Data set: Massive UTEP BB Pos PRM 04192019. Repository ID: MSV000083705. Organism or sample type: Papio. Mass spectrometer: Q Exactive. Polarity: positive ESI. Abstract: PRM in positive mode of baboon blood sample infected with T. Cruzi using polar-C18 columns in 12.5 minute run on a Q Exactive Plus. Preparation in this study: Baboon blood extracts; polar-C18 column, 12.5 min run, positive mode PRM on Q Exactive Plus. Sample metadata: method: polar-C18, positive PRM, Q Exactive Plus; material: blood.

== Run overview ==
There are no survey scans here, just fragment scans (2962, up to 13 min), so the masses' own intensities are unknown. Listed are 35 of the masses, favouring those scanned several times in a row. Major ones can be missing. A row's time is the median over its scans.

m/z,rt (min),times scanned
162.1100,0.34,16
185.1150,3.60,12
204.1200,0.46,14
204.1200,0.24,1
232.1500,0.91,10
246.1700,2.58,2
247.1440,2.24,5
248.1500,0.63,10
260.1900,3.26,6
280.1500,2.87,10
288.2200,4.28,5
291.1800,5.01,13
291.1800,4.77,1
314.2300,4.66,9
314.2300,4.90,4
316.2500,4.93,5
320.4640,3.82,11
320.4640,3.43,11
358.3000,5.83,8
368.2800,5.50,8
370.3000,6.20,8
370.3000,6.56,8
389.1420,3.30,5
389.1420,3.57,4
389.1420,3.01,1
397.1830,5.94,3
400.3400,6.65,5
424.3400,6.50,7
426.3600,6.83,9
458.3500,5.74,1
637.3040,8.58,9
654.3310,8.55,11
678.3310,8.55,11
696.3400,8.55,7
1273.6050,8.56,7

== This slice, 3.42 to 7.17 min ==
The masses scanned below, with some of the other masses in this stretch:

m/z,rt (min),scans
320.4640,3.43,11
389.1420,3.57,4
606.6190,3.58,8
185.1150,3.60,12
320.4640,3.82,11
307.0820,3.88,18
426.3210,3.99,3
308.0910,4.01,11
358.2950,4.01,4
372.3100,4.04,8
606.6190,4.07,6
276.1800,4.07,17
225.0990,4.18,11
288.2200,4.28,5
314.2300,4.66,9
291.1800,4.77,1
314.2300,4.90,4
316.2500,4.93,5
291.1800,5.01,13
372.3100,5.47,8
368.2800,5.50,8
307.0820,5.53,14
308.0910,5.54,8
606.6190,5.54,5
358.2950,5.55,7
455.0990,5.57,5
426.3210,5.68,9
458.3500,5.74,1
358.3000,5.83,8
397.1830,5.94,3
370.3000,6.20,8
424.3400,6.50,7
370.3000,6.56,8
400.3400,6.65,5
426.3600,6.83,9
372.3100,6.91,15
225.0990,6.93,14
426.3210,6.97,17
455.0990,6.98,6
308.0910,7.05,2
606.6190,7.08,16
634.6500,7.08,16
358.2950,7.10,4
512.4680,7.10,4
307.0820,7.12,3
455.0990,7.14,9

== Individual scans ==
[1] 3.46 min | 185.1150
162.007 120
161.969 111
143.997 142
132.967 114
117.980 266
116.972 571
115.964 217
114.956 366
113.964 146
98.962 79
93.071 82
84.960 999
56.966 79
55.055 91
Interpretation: Likely inorganic or metal-containing ion. This scan alone may not settle the call. Estimated probability 0.78.

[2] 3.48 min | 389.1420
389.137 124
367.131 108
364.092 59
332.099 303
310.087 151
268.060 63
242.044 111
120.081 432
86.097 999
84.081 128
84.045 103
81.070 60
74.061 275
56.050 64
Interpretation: Fragments with one fitting formula: 120.081 C8H10N+, 86.097 C5H12N+, 84.081 C5H10N+, 84.045 C4H6NO+, 74.061 C3H8NO+. Often a marker: 120.081 (phenylalanine immonium), 86.097 (leucine or isoleucine immonium); isomers are possible. Formula: undetermined. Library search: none.

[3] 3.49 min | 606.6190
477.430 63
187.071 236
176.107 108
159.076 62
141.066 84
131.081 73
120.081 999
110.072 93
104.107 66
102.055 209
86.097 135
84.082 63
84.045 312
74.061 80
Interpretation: Fragments with one fitting formula: 120.081 C8H10N+, 102.055 C4H8NO2+, 86.097 C5H12N+, 84.045 C4H6NO+, 74.061 C3H8NO+. Often a marker: 120.081 (phenylalanine immonium), 84.045 (glutamate or glutamine fragment); isomers are possible. Ranked ion formulas (unconfirmed): C40H80NO2+, score 0.77. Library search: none.

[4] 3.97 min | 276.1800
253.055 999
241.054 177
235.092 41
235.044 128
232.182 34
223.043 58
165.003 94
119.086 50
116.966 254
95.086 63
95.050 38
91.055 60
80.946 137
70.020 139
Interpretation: Fragments with one fitting formula: 95.086 C7H11+, 91.055 C7H7+. Formula: undetermined. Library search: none.

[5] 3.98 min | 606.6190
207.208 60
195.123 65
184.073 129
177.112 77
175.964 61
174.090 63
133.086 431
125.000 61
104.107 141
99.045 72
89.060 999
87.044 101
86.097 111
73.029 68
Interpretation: Fragments with one fitting formula: 104.107 C5H14NO+, 89.060 C4H9O2+, 87.044 C4H7O2+, 86.097 C5H12N+, 73.029 C3H5O2+. Often a marker: 89.060 (polyethylene glycol unit); isomers are possible. Formula: undetermined. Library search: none.

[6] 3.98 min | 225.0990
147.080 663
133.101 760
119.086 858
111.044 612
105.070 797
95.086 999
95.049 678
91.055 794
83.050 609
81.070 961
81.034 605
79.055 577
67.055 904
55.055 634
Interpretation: Fragments with one fitting formula: 119.086 C9H11+, 105.070 C8H9+, 95.086 C7H11+, 81.070 C6H9+, 67.055 C5H7+. Ranked ion formulas (unconfirmed): C9H13N4O3+, score 0.12. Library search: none.

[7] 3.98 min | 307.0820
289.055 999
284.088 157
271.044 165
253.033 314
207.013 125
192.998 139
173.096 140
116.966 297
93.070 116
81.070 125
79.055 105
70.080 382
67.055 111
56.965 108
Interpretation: Best ion formula, uncertain: C15H15O7+. This scan alone may not settle the call.

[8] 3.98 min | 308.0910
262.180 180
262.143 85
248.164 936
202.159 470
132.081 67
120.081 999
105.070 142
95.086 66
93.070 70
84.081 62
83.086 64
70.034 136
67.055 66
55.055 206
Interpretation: Fragments with one fitting formula: 105.070 C8H9+, 95.086 C7H11+, 93.070 C7H9+, 67.055 C5H7+, 55.055 C4H7+. Formula: undetermined. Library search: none.

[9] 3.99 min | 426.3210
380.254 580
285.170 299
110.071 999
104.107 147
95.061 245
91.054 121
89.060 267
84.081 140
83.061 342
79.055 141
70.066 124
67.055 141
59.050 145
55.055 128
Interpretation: Best ion formula, uncertain: C24H44NO5+. This spectrum alone may not be enough to confirm it. Estimated probability 0.61.
Possible structures for C24H40O5 [M+NH4]+ (probability): cholic acid, CC(CCC(=O)O)C1CCC2C3C(O)CC4CC(O)CCC4(C)C3CC(O)C12C 0.08; avicholic acid, CC(CCC(=O)O)C1C(O)CC2C3C(O)CC4CC(O)CCC4(C)C3CCC21C 0.03; something else 0.89

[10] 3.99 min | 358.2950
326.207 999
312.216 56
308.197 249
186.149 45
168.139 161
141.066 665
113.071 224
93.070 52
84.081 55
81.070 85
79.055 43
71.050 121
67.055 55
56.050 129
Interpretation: Best ion formula, uncertain: C20H40NO4+. This scan alone may not settle the call. Much of the strong signal is not assigned to this ion.

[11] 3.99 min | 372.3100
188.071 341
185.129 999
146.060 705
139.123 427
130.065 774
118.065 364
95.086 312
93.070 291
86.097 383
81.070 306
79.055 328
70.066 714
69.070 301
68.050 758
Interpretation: Best ion formula, uncertain: C21H42NO4+. This scan alone may not settle the call. Estimated probability 0.77.

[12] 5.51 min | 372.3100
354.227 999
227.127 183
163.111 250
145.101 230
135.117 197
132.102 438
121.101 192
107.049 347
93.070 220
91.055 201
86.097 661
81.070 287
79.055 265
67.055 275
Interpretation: Best ion formula, uncertain: C21H42NO4+. This scan alone may not settle the call. Estimated probability 0.84.

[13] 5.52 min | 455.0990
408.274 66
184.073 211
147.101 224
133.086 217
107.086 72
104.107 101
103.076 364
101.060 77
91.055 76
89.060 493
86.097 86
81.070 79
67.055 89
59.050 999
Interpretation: Fragments with one fitting formula: 104.107 C5H14NO+, 89.060 C4H9O2+, 86.097 C5H12N+, 67.055 C5H7+, 59.050 C3H7O+. Often a marker: 89.060 (polyethylene glycol unit); isomers are possible. Formula: undetermined. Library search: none.

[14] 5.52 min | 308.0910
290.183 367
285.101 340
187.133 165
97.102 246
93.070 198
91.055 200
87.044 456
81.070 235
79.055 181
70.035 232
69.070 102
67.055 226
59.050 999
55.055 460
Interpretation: Fragments with one fitting formula: 97.102 C7H13+, 87.044 C4H7O2+, 81.070 C6H9+, 59.050 C3H7O+, 55.055 C4H7+. Ranked ion formulas (unconfirmed): C18H14NO4+, score 0.29. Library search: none.

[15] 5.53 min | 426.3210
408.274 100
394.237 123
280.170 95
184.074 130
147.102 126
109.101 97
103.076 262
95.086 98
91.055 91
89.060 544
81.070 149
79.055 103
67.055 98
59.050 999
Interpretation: Fragment formulas: 147.102 C7H15O3+, 103.076 C5H11O2+, 81.070 C6H9+, 59.050 C3H7O+. Best ion formula, uncertain: C24H44NO5+. Estimated probability 0.70.

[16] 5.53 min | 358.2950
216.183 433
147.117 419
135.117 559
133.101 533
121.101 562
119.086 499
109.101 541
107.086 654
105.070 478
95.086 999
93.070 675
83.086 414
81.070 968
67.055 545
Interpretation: Best ion formula, uncertain: C20H40NO4+. This scan alone may not settle the call. Estimated probability 0.75.

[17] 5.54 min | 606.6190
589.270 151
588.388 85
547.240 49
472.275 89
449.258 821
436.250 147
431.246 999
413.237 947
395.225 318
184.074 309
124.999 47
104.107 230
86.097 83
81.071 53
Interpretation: Fragments with one fitting formula: 104.107 C5H14NO+, 86.097 C5H12N+, 81.071 C6H9+. Often a marker: 104.107 (choline); isomers are possible. Formula: undetermined. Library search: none.

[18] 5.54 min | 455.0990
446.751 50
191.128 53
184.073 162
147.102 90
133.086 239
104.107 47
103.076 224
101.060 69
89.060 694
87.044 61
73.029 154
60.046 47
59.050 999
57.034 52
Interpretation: Fragments with one fitting formula: 89.060 C4H9O2+, 87.044 C4H7O2+, 73.029 C3H5O2+, 59.050 C3H7O+, 57.034 C3H5O+. Often a marker: 89.060 (polyethylene glycol unit); isomers are possible. Formula: undetermined. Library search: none.

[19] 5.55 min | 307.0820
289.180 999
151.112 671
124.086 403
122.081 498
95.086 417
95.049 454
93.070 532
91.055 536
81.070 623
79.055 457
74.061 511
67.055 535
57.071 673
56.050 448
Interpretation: Best ion formula, uncertain: C15H15O7+. This spectrum alone may not be enough to confirm it. Estimated probability 0.54.

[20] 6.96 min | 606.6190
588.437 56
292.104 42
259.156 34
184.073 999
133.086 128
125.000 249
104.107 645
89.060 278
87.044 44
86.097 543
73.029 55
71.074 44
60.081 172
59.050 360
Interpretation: Fragments with one fitting formula: 104.107 C5H14NO+, 89.060 C4H9O2+, 86.097 C5H12N+, 60.081 C3H10N+, 59.050 C3H7O+. Often a marker: 104.107 (choline), 89.060 (polyethylene glycol unit); isomers are possible. Formula: undetermined. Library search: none.

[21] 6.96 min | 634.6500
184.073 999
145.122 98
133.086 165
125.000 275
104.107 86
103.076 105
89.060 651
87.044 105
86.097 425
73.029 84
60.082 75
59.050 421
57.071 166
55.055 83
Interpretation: Fragments with one fitting formula: 89.060 C4H9O2+, 87.044 C4H7O2+, 86.097 C5H12N+, 59.050 C3H7O+, 57.071 C4H9+. Often a marker: 89.060 (polyethylene glycol unit); isomers are possible. Formula: undetermined. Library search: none.

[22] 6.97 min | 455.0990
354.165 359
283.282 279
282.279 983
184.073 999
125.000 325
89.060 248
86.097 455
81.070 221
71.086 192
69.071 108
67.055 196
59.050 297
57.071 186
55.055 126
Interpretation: Fragments with one fitting formula: 89.060 C4H9O2+, 86.097 C5H12N+, 81.070 C6H9+, 67.055 C5H7+, 59.050 C3H7O+. Often a marker: 89.060 (polyethylene glycol unit); isomers are possible. Formula: undetermined. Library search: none.

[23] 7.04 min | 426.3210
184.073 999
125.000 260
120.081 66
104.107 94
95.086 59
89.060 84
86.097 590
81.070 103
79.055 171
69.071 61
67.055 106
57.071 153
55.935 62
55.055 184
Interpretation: Fragments with one fitting formula: 86.097 C5H12N+, 79.055 C6H7+, 67.055 C5H7+, 57.071 C4H9+, 55.055 C4H7+. Formula: undetermined. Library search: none.

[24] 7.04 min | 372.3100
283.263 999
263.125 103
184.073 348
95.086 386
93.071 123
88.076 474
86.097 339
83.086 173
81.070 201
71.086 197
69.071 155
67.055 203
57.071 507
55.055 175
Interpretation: Fragments with one fitting formula: 95.086 C7H11+, 88.076 C4H10NO+, 86.097 C5H12N+, 67.055 C5H7+, 57.071 C4H9+. Ranked ion formulas (unconfirmed): C21H42NO4+, score 0.77. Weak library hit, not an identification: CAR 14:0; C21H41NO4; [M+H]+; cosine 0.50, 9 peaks.

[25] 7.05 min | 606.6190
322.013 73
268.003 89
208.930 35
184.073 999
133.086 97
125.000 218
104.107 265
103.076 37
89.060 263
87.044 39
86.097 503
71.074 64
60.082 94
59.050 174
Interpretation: Fragments with one fitting formula: 104.107 C5H14NO+, 89.060 C4H9O2+, 86.097 C5H12N+, 60.082 C3H10N+, 59.050 C3H7O+. Often a marker: 104.107 (choline), 89.060 (polyethylene glycol unit); isomers are possible. Formula: undetermined. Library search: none.

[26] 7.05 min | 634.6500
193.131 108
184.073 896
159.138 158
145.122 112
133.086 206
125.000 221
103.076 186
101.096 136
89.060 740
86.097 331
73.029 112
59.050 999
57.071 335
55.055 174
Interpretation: Fragments with one fitting formula: 89.060 C4H9O2+, 86.097 C5H12N+, 59.050 C3H7O+, 57.071 C4H9+, 55.055 C4H7+. Often a marker: 89.060 (polyethylene glycol unit); isomers are possible. Formula: undetermined. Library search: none.

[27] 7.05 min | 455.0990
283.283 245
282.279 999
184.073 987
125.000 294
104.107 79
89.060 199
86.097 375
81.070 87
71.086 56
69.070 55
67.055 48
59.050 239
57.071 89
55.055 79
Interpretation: Fragments with one fitting formula: 89.060 C4H9O2+, 86.097 C5H12N+, 81.070 C6H9+, 59.050 C3H7O+, 57.071 C4H9+. Often a marker: 89.060 (polyethylene glycol unit); isomers are possible. Formula: undetermined. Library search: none.

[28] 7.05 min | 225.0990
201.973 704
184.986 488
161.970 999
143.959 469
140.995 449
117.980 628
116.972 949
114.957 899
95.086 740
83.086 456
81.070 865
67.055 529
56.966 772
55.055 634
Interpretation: Likely inorganic or metal-containing ion. This scan alone may not settle the call. Estimated probability 0.78.

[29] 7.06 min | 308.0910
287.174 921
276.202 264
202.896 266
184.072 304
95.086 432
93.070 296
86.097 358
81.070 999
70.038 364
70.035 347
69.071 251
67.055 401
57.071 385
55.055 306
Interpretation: Fragments with one fitting formula: 95.086 C7H11+, 86.097 C5H12N+, 81.070 C6H9+, 67.055 C5H7+, 57.071 C4H9+. Formula: undetermined. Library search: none.

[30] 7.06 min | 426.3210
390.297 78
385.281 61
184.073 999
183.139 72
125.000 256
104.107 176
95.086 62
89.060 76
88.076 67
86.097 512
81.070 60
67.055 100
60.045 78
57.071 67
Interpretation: Fragments with one fitting formula: 104.107 C5H14NO+, 89.060 C4H9O2+, 86.097 C5H12N+, 67.055 C5H7+, 60.045 C2H6NO+. Often a marker: 104.107 (choline); isomers are possible. Formula: undetermined. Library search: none.

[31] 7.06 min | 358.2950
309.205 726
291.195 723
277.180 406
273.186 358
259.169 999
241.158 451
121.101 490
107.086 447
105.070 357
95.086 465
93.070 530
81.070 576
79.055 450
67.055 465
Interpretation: Fragments with one fitting formula: 95.086 C7H11+, 93.070 C7H9+, 81.070 C6H9+, 79.055 C6H7+, 67.055 C5H7+. Formula: undetermined. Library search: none.

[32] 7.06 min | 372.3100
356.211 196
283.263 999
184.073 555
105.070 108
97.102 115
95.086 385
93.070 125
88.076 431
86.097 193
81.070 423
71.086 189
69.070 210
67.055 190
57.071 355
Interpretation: Fragments with one fitting formula: 95.086 C7H11+, 88.076 C4H10NO+, 81.070 C6H9+, 69.070 C5H9+, 57.071 C4H9+. Formula: undetermined. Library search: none.

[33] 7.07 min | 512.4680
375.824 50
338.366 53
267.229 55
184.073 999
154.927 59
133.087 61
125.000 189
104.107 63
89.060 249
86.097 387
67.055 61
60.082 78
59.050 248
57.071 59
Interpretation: Fragments with one fitting formula: 104.107 C5H14NO+, 89.060 C4H9O2+, 86.097 C5H12N+, 60.082 C3H10N+, 59.050 C3H7O+. Often a marker: 89.060 (polyethylene glycol unit); isomers are possible. Formula: undetermined. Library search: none.

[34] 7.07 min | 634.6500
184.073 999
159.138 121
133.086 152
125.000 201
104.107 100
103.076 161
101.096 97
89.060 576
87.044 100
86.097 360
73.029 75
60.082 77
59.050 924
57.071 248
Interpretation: Fragments with one fitting formula: 104.107 C5H14NO+, 89.060 C4H9O2+, 86.097 C5H12N+, 59.050 C3H7O+, 57.071 C4H9+. Often a marker: 89.060 (polyethylene glycol unit); isomers are possible. Formula: undetermined. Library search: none.

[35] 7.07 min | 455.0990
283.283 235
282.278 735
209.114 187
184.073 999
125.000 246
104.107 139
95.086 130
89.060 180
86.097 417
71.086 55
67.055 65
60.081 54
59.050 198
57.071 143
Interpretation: Fragments with one fitting formula: 104.107 C5H14NO+, 89.060 C4H9O2+, 86.097 C5H12N+, 59.050 C3H7O+, 57.071 C4H9+. Often a marker: 89.060 (polyethylene glycol unit); isomers are possible. Formula: undetermined. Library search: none.

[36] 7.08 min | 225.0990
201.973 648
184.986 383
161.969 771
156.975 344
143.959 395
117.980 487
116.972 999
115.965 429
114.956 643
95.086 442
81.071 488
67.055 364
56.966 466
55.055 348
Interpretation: Likely inorganic or metal-containing ion. This scan alone may not settle the call. Estimated probability 0.78.

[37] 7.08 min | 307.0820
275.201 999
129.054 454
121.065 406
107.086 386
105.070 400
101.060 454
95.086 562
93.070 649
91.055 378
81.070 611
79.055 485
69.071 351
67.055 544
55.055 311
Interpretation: Best ion formula, uncertain: C15H15O7+. This spectrum alone may not be enough to confirm it. Estimated probability 0.53.

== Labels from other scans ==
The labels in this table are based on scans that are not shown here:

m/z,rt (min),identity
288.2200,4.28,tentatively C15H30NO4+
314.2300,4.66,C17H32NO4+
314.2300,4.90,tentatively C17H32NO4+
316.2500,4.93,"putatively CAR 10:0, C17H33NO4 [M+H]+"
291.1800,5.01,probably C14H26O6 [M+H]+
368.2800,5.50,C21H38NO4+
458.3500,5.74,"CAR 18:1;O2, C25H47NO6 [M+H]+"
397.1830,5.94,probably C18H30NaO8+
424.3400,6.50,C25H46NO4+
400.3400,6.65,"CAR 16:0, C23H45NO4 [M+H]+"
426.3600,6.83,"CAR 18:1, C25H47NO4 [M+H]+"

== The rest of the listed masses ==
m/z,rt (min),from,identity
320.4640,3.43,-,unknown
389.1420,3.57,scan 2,unknown
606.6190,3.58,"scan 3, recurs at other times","unknown (perhaps background, or a peak's tail)"
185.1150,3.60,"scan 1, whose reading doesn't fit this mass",unknown
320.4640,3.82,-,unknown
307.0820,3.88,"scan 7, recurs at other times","tentatively C15H15O7+ (perhaps background, or a peak's tail)"
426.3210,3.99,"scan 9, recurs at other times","tentatively C24H44NO5+ (perhaps background, or a peak's tail)"
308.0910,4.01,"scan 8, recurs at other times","unknown (perhaps background, or a peak's tail)"
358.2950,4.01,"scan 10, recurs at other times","tentatively C20H40NO4+ (the spectrum may be mixed) (perhaps background, or a peak's tail)"
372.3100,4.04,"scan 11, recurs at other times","tentatively C21H42NO4+ (perhaps background, or a peak's tail)"
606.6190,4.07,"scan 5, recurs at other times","unknown (perhaps background, or a peak's tail)"
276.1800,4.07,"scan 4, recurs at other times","unknown (perhaps background, or a peak's tail)"
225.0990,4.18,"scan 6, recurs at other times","unknown (perhaps background, or a peak's tail)"
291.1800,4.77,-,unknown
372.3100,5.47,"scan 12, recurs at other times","tentatively C21H42NO4+ (perhaps background, or a peak's tail)"
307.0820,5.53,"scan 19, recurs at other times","tentatively C15H15O7+ (perhaps background, or a peak's tail)"
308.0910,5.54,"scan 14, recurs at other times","unknown (perhaps background, or a peak's tail)"
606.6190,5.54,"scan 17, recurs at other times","unknown (perhaps background, or a peak's tail)"
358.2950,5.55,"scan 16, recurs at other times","tentatively C20H40NO4+ (perhaps background, or a peak's tail)"
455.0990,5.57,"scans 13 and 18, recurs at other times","unknown (perhaps background, or a peak's tail)"
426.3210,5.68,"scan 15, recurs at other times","tentatively C24H44NO5+ (perhaps background, or a peak's tail)"
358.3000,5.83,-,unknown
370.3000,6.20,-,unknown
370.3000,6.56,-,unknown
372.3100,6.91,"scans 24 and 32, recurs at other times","unknown (perhaps background, or a peak's tail)"
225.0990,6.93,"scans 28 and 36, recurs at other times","probably an inorganic or metal-containing ion (perhaps background, or a peak's tail)"
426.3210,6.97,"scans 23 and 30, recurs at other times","unknown (perhaps background, or a peak's tail)"
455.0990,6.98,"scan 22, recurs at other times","unknown (perhaps background, or a peak's tail)"
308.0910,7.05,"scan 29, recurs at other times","unknown (perhaps background, or a peak's tail)"
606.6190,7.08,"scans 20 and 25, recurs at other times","unknown (perhaps background, or a peak's tail)"
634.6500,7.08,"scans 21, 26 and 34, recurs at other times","unknown (perhaps background, or a peak's tail)"
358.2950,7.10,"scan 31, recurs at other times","unknown (perhaps background, or a peak's tail)"
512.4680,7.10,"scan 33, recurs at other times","unknown (perhaps background, or a peak's tail)"
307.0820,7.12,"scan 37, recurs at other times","tentatively C15H15O7+ (perhaps background, or a peak's tail)"
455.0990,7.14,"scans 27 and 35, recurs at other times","unknown (perhaps background, or a peak's tail)"